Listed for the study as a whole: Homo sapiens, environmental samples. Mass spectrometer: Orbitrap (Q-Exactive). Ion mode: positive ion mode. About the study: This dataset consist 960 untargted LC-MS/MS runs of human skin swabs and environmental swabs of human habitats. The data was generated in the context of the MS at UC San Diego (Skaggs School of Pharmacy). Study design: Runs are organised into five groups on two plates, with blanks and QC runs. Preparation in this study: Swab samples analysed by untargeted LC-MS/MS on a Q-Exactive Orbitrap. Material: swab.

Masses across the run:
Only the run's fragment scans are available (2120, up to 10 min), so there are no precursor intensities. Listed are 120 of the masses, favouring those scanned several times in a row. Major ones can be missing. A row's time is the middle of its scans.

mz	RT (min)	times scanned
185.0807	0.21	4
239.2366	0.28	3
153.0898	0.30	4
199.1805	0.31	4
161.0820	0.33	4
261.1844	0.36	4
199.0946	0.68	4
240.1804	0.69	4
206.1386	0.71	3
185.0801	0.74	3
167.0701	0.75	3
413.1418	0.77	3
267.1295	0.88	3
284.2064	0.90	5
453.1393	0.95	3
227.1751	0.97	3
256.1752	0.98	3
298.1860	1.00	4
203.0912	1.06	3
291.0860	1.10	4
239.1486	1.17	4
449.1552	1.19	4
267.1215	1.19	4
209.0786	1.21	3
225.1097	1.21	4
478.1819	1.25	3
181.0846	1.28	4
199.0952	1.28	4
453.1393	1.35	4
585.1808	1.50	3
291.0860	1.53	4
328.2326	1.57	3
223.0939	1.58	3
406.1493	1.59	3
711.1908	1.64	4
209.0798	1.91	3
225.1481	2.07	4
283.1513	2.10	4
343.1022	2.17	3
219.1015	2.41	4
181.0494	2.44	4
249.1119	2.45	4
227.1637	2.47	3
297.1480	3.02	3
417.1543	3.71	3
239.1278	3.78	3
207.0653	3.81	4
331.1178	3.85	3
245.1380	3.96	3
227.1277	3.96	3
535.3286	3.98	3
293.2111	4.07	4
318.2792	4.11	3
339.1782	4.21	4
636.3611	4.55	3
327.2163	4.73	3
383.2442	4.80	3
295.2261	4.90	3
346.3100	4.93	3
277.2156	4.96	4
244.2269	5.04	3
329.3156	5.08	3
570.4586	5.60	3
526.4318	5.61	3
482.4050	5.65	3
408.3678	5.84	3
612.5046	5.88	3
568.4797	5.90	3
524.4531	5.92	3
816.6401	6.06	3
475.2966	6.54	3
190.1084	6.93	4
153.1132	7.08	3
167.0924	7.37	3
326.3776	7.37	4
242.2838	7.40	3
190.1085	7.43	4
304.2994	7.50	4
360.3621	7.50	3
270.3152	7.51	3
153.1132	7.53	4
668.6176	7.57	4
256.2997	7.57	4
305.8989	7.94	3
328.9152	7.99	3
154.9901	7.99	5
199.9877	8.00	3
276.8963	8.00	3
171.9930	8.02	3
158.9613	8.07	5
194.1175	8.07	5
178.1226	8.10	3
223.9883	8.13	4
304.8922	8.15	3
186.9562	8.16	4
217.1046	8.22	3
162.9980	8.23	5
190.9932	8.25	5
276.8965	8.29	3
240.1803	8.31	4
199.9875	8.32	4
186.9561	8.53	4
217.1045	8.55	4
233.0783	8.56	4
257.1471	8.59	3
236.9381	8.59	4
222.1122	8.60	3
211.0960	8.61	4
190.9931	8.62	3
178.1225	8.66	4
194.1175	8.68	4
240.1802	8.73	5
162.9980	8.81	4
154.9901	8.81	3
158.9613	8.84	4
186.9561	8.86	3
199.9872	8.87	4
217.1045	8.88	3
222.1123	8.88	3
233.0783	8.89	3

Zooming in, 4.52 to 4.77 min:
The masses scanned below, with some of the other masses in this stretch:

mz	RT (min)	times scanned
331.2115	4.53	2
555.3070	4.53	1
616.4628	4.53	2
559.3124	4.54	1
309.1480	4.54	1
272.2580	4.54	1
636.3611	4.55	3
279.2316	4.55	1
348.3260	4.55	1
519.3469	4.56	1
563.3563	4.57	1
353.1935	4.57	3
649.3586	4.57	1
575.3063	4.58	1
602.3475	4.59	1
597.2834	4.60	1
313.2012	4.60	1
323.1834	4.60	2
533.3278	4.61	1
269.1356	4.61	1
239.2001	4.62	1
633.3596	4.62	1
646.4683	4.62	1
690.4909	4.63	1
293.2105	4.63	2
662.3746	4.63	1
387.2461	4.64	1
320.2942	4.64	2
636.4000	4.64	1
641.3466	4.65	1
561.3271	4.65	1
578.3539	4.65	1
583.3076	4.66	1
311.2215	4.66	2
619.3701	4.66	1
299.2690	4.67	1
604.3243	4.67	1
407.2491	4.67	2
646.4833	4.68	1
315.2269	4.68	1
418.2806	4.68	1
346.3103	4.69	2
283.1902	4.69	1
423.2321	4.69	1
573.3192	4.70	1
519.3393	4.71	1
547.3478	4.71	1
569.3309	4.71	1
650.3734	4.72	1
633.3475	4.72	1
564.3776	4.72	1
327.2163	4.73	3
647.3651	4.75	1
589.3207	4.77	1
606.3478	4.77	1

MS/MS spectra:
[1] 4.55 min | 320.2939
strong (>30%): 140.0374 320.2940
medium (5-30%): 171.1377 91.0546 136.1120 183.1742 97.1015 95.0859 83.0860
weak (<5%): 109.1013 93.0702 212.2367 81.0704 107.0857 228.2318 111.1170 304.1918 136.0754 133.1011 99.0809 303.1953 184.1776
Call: Tentative composition C21H38NO+.

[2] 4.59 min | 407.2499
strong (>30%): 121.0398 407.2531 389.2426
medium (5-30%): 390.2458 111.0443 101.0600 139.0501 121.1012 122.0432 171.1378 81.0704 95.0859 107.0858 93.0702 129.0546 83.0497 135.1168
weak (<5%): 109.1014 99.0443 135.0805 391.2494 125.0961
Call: By mass alone: 139.0501 C6H7N2O2+, 135.1168 C10H15+, 129.0546 C6H9O3+, 121.1012 C9H13+, 111.0443 C6H7O2+, 107.0858 C8H11+, 101.0600 C5H9O2+, 95.0859 C7H11+, 93.0702 C7H9+, 83.0497 C5H7O+, 81.0704 C6H9+.

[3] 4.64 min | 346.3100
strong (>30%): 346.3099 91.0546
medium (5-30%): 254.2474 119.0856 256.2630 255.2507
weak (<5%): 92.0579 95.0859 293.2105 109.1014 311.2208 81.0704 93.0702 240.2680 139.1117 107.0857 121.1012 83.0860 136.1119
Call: Likely formula C23H40NO ([M]+, ion C23H40NO+). (p = 0.82). Likely class: Benzene and substituted derivatives.
Assigned peaks:
- 91.0546 C7H7+
- 95.0859 C7H11+
- 109.1014 C8H13+
- 119.0856 C9H11+
- 254.2474 C16H32NO+ (C7H8 lost)
- 256.2630 C16H34NO+ (C7H6 lost)
- 346.3099 C23H40NO+ precursor
Structure candidates for C23H40NO [M]+, most likely first:
- CC(=O)CCCCCCCCCCCC[N+](C)(C)Cc1ccccc1 (25%)
- something else (75%)

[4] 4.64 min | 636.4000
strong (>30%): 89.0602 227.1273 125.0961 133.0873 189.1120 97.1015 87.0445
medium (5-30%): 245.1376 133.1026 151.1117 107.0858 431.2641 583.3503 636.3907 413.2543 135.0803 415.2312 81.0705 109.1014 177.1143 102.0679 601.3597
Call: By mass alone: 151.1117 C10H15O+, 135.0803 C9H11O+, 125.0961 C8H13O+, 109.1014 C8H13+, 107.0858 C8H11+, 97.1015 C7H13+, 89.0602 C4H9O2+, 87.0445 C4H7O2+, 81.0705 C6H9+. Often a marker: 89.0602 (polyethylene glycol unit); isomers are possible.

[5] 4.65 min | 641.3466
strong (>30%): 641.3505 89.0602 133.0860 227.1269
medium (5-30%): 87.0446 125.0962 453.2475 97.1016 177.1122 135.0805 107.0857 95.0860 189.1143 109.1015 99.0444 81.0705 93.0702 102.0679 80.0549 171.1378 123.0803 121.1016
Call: Tentative composition C31H54NaO12+. This ion alone may not settle the call. (p = 0.51).
Assigned peaks:
- 81.0705 C6H9+
- 87.0446 C4H7O2+
- 89.0602 C4H9O2+
- 93.0702 C7H9+
- 95.0860 C7H11+
- 97.1016 C7H13+
- 99.0444 C5H7O2+
- 107.0857 C8H11+
- 109.1015 C8H13+
- 121.1016 C9H13+
- 123.0803 C8H11O+
- 125.0962 C8H13O+
- 135.0805 C9H11O+
- 171.1378 C10H19O2+
- 177.1122 C8H17O4+
- 641.3505 C31H54NaO12+ precursor

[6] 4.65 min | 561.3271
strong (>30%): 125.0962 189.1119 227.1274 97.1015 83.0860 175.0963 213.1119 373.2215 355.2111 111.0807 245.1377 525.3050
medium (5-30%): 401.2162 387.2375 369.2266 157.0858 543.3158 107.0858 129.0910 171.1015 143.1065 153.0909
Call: Tentative composition C28H49O11+.
Assigned peaks:
- 83.0860 C6H11+
- 97.1015 C7H13+
- 107.0858 C8H11+
- 111.0807 C7H11O+
- 125.0962 C8H13O+
- 129.0910 C7H13O2+
- 143.1065 C8H15O2+
- 153.0909 C9H13O2+
- 157.0858 C8H13O3+
- 171.1015 C9H15O3+
- 175.0963 C8H15O4+
- 189.1119 C9H17O4+
- 213.1119 C11H17O4+
- 227.1274 C12H19O4+
- 245.1377 C12H21O5+
- 355.2111 C19H31O6+
- 369.2266 C20H33O6+
- 373.2215 C19H33O7+
- 387.2375 C20H35O7+
- 401.2162 C20H33O8+
- 525.3050 C28H45O9+ (2 H2O lost)
- 543.3158 C28H47O10+ (H2O lost)

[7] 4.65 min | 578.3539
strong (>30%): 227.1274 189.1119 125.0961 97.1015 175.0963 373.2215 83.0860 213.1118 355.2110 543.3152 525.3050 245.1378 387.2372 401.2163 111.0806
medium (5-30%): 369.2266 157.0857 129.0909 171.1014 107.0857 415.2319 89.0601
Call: Tentative composition C28H52NO11+.
Assigned peaks:
- 83.0860 C6H11+
- 89.0601 C4H9O2+
- 97.1015 C7H13+
- 107.0857 C8H11+
- 111.0806 C7H11O+
- 125.0961 C8H13O+
- 129.0909 C7H13O2+
- 157.0857 C8H13O3+
- 171.1014 C9H15O3+
- 175.0963 C8H15O4+
- 189.1119 C9H17O4+
- 213.1118 C11H17O4+
- 227.1274 C12H19O4+
- 245.1378 C12H21O5+
- 355.2110 C19H31O6+
- 369.2266 C20H33O6+
- 373.2215 C19H33O7+
- 387.2372 C20H35O7+
- 401.2163 C20H33O8+
- 415.2319 C21H35O8+
- 525.3050 C28H45O9+ (2 H2O + NH3 lost)
- 543.3152 C28H47O10+ (H2O + NH3 lost)

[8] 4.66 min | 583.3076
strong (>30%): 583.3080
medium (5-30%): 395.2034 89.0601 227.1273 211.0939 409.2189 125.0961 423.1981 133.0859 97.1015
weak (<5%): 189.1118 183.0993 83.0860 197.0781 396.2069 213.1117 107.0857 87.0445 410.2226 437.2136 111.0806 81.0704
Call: Tentative composition C28H48NaO11+. (p = 0.57).
Assigned peaks:
- 81.0704 C6H9+
- 83.0860 C6H11+
- 87.0445 C4H7O2+
- 89.0601 C4H9O2+
- 97.1015 C7H13+
- 107.0857 C8H11+
- 111.0806 C7H11O+
- 125.0961 C8H13O+
- 183.0993 C8H16NaO3+
- 189.1118 C9H17O4+
- 197.0781 C8H14NaO4+
- 211.0939 C9H16NaO4+
- 213.1117 C11H17O4+
- 227.1273 C12H19O4+
- 395.2034 C19H32NaO7+
- 409.2189 C20H34NaO7+
- 423.1981 C20H32NaO8+
- 437.2136 C21H34NaO8+
- 583.3080 C28H48NaO11+ precursor

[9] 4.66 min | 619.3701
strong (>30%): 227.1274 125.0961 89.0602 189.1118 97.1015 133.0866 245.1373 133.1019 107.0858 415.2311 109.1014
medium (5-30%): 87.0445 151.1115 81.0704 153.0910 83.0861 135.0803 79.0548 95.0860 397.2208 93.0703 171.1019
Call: Tentative composition C31H55O12+. This ion alone may not settle the call. (p = 0.52).
Assigned peaks:
- 79.0548 C6H7+
- 81.0704 C6H9+
- 83.0861 C6H11+
- 87.0445 C4H7O2+
- 89.0602 C4H9O2+
- 93.0703 C7H9+
- 95.0860 C7H11+
- 97.1015 C7H13+
- 107.0858 C8H11+
- 109.1014 C8H13+
- 125.0961 C8H13O+
- 135.0803 C9H11O+
- 151.1115 C10H15O+
- 153.0910 C9H13O2+
- 171.1019 C9H15O3+
- 189.1118 C9H17O4+
- 227.1274 C12H19O4+
- 397.2208 C21H33O7+
- 415.2311 C21H35O8+

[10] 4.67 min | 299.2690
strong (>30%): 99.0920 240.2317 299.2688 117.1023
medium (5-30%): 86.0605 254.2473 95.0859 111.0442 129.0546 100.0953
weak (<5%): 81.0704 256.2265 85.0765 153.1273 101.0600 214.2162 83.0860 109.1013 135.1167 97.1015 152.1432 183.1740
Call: Tentative composition C17H35N2O2+. A better scan would help confirm this. (p = 0.73).
Assigned peaks:
- 81.0704 C6H9+
- 85.0765 C4H9N2+
- 86.0605 C4H8NO+
- 95.0859 C7H11+
- 99.0920 C5H11N2+
- 111.0442 C6H7O2+
- 117.1023 C5H13N2O+
- 153.1273 C10H17O+
- 240.2317 C15H30NO+ (C2H5NO lost)
- 254.2473 C16H32NO+ (CH3NO lost)
- 256.2265 C15H30NO2+ (C2H5N lost)
- 299.2688 C17H35N2O2+ precursor

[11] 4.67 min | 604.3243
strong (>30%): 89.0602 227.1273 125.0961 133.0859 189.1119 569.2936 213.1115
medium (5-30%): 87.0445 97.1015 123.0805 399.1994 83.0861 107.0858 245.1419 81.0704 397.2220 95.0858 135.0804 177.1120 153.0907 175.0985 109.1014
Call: By mass alone: 135.0804 C9H11O+, 125.0961 C8H13O+, 123.0805 C8H11O+, 109.1014 C8H13+, 107.0858 C8H11+, 97.1015 C7H13+, 95.0858 C7H11+, 89.0602 C4H9O2+, 87.0445 C4H7O2+, 83.0861 C6H11+, 81.0704 C6H9+. Often a marker: 89.0602 (polyethylene glycol unit); isomers are possible.

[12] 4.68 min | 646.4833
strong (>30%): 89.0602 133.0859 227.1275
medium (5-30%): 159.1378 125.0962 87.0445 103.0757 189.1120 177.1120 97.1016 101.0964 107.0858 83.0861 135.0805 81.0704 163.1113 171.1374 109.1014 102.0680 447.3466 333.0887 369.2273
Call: By mass alone: 159.1378 C9H19O2+, 135.0805 C9H11O+, 125.0962 C8H13O+, 109.1014 C8H13+, 107.0858 C8H11+, 103.0757 C5H11O2+, 101.0964 C6H13O+, 97.1016 C7H13+, 89.0602 C4H9O2+, 87.0445 C4H7O2+, 83.0861 C6H11+, 81.0704 C6H9+. Often a marker: 89.0602 (polyethylene glycol unit); isomers are possible.

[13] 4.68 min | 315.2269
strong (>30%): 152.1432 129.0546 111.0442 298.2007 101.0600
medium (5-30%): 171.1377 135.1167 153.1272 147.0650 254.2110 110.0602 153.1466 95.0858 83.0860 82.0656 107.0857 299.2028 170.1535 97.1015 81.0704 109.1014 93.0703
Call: Tentative composition C16H31N2O4+. (p = 0.88).
Assigned peaks:
- 81.0704 C6H9+
- 82.0656 C5H8N+
- 83.0860 C6H11+
- 93.0703 C7H9+
- 95.0858 C7H11+
- 97.1015 C7H13+
- 101.0600 C5H9O2+
- 107.0857 C8H11+
- 109.1014 C8H13+
- 110.0602 C6H8NO+
- 111.0442 C6H7O2+
- 129.0546 C6H9O3+
- 135.1167 C10H15+
- 147.0650 C6H11O4+
- 152.1432 C10H18N+
- 153.1272 C10H17O+
- 170.1535 C10H20NO+
- 171.1377 C10H19O2+
- 254.2110 C15H28NO2+ (CH3NO2 lost)
- 298.2007 C16H28NO4+ (NH3 lost)

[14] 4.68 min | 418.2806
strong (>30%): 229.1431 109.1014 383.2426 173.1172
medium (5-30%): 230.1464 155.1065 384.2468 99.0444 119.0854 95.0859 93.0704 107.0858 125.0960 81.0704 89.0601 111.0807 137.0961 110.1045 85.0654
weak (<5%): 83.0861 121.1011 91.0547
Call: Tentative composition C21H40NO7+.
Assigned peaks:
- 81.0704 C6H9+
- 83.0861 C6H11+
- 85.0654 C5H9O+
- 89.0601 C4H9O2+
- 91.0547 C7H7+
- 93.0704 C7H9+
- 95.0859 C7H11+
- 99.0444 C5H7O2+
- 107.0858 C8H11+
- 109.1014 C8H13+
- 111.0807 C7H11O+
- 119.0854 C9H11+
- 121.1011 C9H13+
- 125.0960 C8H13O+
- 137.0961 C9H13O+
- 155.1065 C9H15O2+
- 173.1172 C9H17O3+
- 229.1431 C12H21O4+
- 383.2426 C21H35O6+ (H2O + NH3 lost)

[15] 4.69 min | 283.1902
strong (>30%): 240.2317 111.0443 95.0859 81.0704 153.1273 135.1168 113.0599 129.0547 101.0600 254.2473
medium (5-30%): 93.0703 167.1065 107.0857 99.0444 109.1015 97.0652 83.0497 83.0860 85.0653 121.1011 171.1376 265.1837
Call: The ion is C16H27O4+. (p = 0.98).
Assigned peaks:
- 81.0704 C6H9+
- 83.0497 C5H7O+
- 83.0860 C6H11+
- 85.0653 C5H9O+
- 93.0703 C7H9+
- 95.0859 C7H11+
- 97.0652 C6H9O+
- 99.0444 C5H7O2+
- 101.0600 C5H9O2+
- 107.0857 C8H11+
- 109.1015 C8H13+
- 111.0443 C6H7O2+
- 113.0599 C6H9O2+
- 121.1011 C9H13+
- 129.0547 C6H9O3+
- 135.1168 C10H15+
- 153.1273 C10H17O+
- 167.1065 C10H15O2+
- 171.1376 C10H19O2+

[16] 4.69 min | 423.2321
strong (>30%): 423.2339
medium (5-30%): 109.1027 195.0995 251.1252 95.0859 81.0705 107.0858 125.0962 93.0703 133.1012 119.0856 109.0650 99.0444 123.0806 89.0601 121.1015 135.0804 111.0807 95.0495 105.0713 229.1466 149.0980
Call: By mass alone: 135.0804 C9H11O+, 125.0962 C8H13O+, 123.0806 C8H11O+, 121.1015 C9H13+, 119.0856 C9H11+, 111.0807 C7H11O+, 109.0650 C7H9O+, 107.0858 C8H11+, 99.0444 C5H7O2+, 95.0859 C7H11+, 95.0495 C6H7O+, 93.0703 C7H9+, 89.0601 C4H9O2+, 81.0705 C6H9+. Often a marker: 89.0601 (polyethylene glycol unit); isomers are possible.

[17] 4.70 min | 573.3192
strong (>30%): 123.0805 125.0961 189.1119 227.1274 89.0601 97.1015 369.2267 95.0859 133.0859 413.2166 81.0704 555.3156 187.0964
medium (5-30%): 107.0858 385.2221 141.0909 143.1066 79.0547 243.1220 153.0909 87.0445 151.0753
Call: Tentative formulas, best first: C29H50O9P+ 0.30. By mass alone: 143.1066 C8H15O2+, 141.0909 C8H13O2+, 125.0961 C8H13O+, 123.0805 C8H11O+, 107.0858 C8H11+, 97.1015 C7H13+, 95.0859 C7H11+, 89.0601 C4H9O2+, 87.0445 C4H7O2+, 81.0704 C6H9+, 79.0547 C6H7+. Often a marker: 89.0601 (polyethylene glycol unit); isomers are possible.

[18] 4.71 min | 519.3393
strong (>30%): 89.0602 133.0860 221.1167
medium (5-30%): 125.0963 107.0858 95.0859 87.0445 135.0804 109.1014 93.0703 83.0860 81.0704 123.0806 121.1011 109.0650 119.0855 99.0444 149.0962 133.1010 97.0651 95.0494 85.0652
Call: By mass alone: 149.0962 C10H13O+, 135.0804 C9H11O+, 125.0963 C8H13O+, 123.0806 C8H11O+, 121.1011 C9H13+, 119.0855 C9H11+, 109.1014 C8H13+, 109.0650 C7H9O+, 107.0858 C8H11+, 99.0444 C5H7O2+, 97.0651 C6H9O+, 95.0859 C7H11+, 95.0494 C6H7O+, 93.0703 C7H9+, 89.0602 C4H9O2+, 87.0445 C4H7O2+, 85.0652 C5H9O+, 83.0860 C6H11+, 81.0704 C6H9+. Often a marker: 89.0602 (polyethylene glycol unit); isomers are possible.

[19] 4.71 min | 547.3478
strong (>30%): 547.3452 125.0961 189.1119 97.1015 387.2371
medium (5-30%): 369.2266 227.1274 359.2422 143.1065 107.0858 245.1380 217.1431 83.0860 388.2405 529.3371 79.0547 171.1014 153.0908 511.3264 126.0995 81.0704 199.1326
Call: Likely formula C28H50O10 ([M+H]+, ion C28H51O10+). (p = 0.85).
Assigned peaks:
- 79.0547 C6H7+
- 81.0704 C6H9+
- 83.0860 C6H11+
- 97.1015 C7H13+
- 107.0858 C8H11+
- 125.0961 C8H13O+
- 143.1065 C8H15O2+
- 153.0908 C9H13O2+
- 171.1014 C9H15O3+
- 189.1119 C9H17O4+
- 199.1326 C11H19O3+
- 217.1431 C11H21O4+
- 227.1274 C12H19O4+
- 245.1380 C12H21O5+
- 359.2422 C19H35O6+
- 369.2266 C20H33O6+
- 387.2371 C20H35O7+
- 511.3264 C28H47O8+ (2 H2O lost)
- 529.3371 C28H49O9+ (H2O lost)
- 547.3452 C28H51O10+ precursor

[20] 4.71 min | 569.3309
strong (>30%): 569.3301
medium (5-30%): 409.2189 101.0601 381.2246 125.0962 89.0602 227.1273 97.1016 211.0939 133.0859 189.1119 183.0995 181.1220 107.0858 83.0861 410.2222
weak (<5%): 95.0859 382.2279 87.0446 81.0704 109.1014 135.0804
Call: Comes out with scan 19, and the two masses fit one molecule, C28H50O10, as [M+H]+ there and [M+Na]+ here. That would make the ion C28H50NaO10+.
Assigned peaks:
- 81.0704 C6H9+
- 83.0861 C6H11+
- 87.0446 C4H7O2+
- 89.0602 C4H9O2+
- 95.0859 C7H11+
- 97.1016 C7H13+
- 101.0601 C5H9O2+
- 107.0858 C8H11+
- 109.1014 C8H13+
- 125.0962 C8H13O+
- 135.0804 C9H11O+
- 181.1220 C11H17O2+
- 183.0995 C8H16NaO3+
- 189.1119 C9H17O4+
- 211.0939 C9H16NaO4+
- 227.1273 C12H19O4+
- 381.2246 C19H34NaO6+
- 409.2189 C20H34NaO7+
- 569.3301 C28H50NaO10+ precursor

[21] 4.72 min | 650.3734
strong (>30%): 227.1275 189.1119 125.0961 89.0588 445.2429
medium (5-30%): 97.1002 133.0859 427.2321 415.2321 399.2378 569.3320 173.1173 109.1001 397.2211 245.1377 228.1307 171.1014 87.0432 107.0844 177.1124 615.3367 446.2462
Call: Tentative composition C31H56NO13+.
Assigned peaks:
- 87.0432 C4H7O2+
- 89.0588 C4H9O2+
- 125.0961 C8H13O+
- 171.1014 C9H15O3+
- 173.1173 C9H17O3+
- 177.1124 C8H17O4+
- 189.1119 C9H17O4+
- 227.1275 C12H19O4+
- 245.1377 C12H21O5+
- 397.2211 C21H33O7+
- 399.2378 C21H35O7+
- 415.2321 C21H35O8+
- 427.2321 C22H35O8+
- 445.2429 C22H37O9+
- 569.3320 C30H49O10+
- 615.3367 C31H51O12+ (H2O + NH3 lost)

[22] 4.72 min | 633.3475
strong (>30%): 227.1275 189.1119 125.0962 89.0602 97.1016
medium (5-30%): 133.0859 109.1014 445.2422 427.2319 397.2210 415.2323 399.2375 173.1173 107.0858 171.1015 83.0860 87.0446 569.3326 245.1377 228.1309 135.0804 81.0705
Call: Tentative composition C31H53O13+. This ion alone may not settle the call. (p = 0.86).
Assigned peaks:
- 81.0705 C6H9+
- 83.0860 C6H11+
- 87.0446 C4H7O2+
- 89.0602 C4H9O2+
- 97.1016 C7H13+
- 107.0858 C8H11+
- 109.1014 C8H13+
- 125.0962 C8H13O+
- 135.0804 C9H11O+
- 171.1015 C9H15O3+
- 173.1173 C9H17O3+
- 189.1119 C9H17O4+
- 227.1275 C12H19O4+
- 245.1377 C12H21O5+
- 397.2210 C21H33O7+
- 399.2375 C21H35O7+
- 415.2323 C21H35O8+
- 427.2319 C22H35O8+
- 445.2422 C22H37O9+
- 569.3326 C30H49O10+ (CH2O2 + H2O lost)

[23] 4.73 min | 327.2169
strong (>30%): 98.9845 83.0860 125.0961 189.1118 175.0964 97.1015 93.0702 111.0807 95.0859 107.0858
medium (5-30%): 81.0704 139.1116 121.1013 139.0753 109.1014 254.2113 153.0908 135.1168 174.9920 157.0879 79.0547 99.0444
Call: Tentative composition C18H31O5+. A better scan would help confirm this. (p = 0.77).
Assigned peaks:
- 79.0547 C6H7+
- 81.0704 C6H9+
- 83.0860 C6H11+
- 93.0702 C7H9+
- 95.0859 C7H11+
- 97.1015 C7H13+
- 99.0444 C5H7O2+
- 107.0858 C8H11+
- 109.1014 C8H13+
- 111.0807 C7H11O+
- 121.1013 C9H13+
- 125.0961 C8H13O+
- 135.1168 C10H15+
- 139.0753 C8H11O2+
- 139.1116 C9H15O+
- 153.0908 C9H13O2+
- 175.0964 C8H15O4+
- 189.1118 C9H17O4+

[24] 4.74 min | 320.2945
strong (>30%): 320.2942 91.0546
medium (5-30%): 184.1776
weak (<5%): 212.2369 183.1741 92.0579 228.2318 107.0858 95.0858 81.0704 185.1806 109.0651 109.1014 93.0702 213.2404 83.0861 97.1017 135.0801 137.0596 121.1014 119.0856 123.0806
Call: Likely formula C21H38NO ([M]+, ion C21H38NO+). (p = 0.77). Likely class: Benzene and substituted derivatives.
Assigned peaks:
- 81.0704 C6H9+
- 91.0546 C7H7+
- 95.0858 C7H11+
- 107.0858 C8H11+
- 183.1741 C12H23O+
- 212.2369 C14H30N+
- 228.2318 C14H30NO+ (C7H8 lost)
- 320.2942 C21H38NO+ precursor
Structure candidates for C21H38NO [M]+, most likely first:
- benzyl-(2-hydroxydodecyl)-dimethylazanium, CCCCCCCCCCC(O)C[N+](C)(C)Cc1ccccc1 (41%)
- something else (59%)

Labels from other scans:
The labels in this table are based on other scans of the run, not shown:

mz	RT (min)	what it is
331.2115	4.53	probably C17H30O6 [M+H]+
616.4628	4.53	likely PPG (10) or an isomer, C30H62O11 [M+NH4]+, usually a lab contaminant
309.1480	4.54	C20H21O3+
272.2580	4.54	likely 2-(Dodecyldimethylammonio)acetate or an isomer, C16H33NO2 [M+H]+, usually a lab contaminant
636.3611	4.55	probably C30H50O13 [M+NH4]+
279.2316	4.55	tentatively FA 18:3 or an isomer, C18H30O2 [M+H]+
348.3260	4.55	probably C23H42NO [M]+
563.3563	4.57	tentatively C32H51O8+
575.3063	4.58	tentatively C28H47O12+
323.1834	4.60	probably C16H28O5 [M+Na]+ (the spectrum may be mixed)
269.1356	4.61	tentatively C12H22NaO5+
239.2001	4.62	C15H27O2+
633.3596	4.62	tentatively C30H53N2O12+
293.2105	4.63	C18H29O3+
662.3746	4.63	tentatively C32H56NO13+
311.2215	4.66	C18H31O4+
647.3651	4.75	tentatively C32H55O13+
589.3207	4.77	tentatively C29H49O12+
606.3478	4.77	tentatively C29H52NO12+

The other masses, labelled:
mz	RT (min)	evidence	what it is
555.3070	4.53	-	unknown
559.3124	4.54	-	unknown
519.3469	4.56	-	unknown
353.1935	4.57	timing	probably [M+Na]+ of the molecule that gives 331.2115 (C17H30O6)
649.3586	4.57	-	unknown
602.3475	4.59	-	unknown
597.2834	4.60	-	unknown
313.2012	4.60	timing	probably [M+H-H2O]+ of the molecule that gives 331.2115 (C17H30O6)
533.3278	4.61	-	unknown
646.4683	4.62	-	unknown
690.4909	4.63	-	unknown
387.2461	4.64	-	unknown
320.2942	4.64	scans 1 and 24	probably C21H38NO [M]+
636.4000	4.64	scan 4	unknown
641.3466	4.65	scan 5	tentatively C31H54NaO12+
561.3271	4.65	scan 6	tentatively C28H49O11+
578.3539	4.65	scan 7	tentatively C28H52NO11+
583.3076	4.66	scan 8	tentatively C28H48NaO11+
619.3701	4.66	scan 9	tentatively C31H55O12+
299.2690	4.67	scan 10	tentatively C17H35N2O2+
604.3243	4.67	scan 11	unknown
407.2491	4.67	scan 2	unknown
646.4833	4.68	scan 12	unknown
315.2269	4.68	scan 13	tentatively C16H31N2O4+
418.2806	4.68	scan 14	tentatively C21H40NO7+
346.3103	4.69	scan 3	probably C23H40NO [M]+
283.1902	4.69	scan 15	C16H27O4+
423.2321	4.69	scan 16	unknown
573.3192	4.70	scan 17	unknown
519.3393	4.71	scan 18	unknown
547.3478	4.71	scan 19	probably C28H50O10 [M+H]+
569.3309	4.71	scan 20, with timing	probably [M+Na]+ of the molecule that gives 547.3478 (C28H50O10)
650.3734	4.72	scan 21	tentatively C31H56NO13+
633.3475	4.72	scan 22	tentatively C31H53O13+
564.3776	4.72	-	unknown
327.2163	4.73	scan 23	tentatively C18H31O5+

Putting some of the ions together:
- At 4.53 min, 3 masses probably come from one molecule, C17H30O6: 331.2115 [M+H]+, 353.1935 [M+Na]+ and 313.2012 [M+H-H2O]+.
- At 4.71 min, 2 masses probably come from one molecule, C28H50O10: 547.3478 [M+H]+ and 569.3309 [M+Na]+.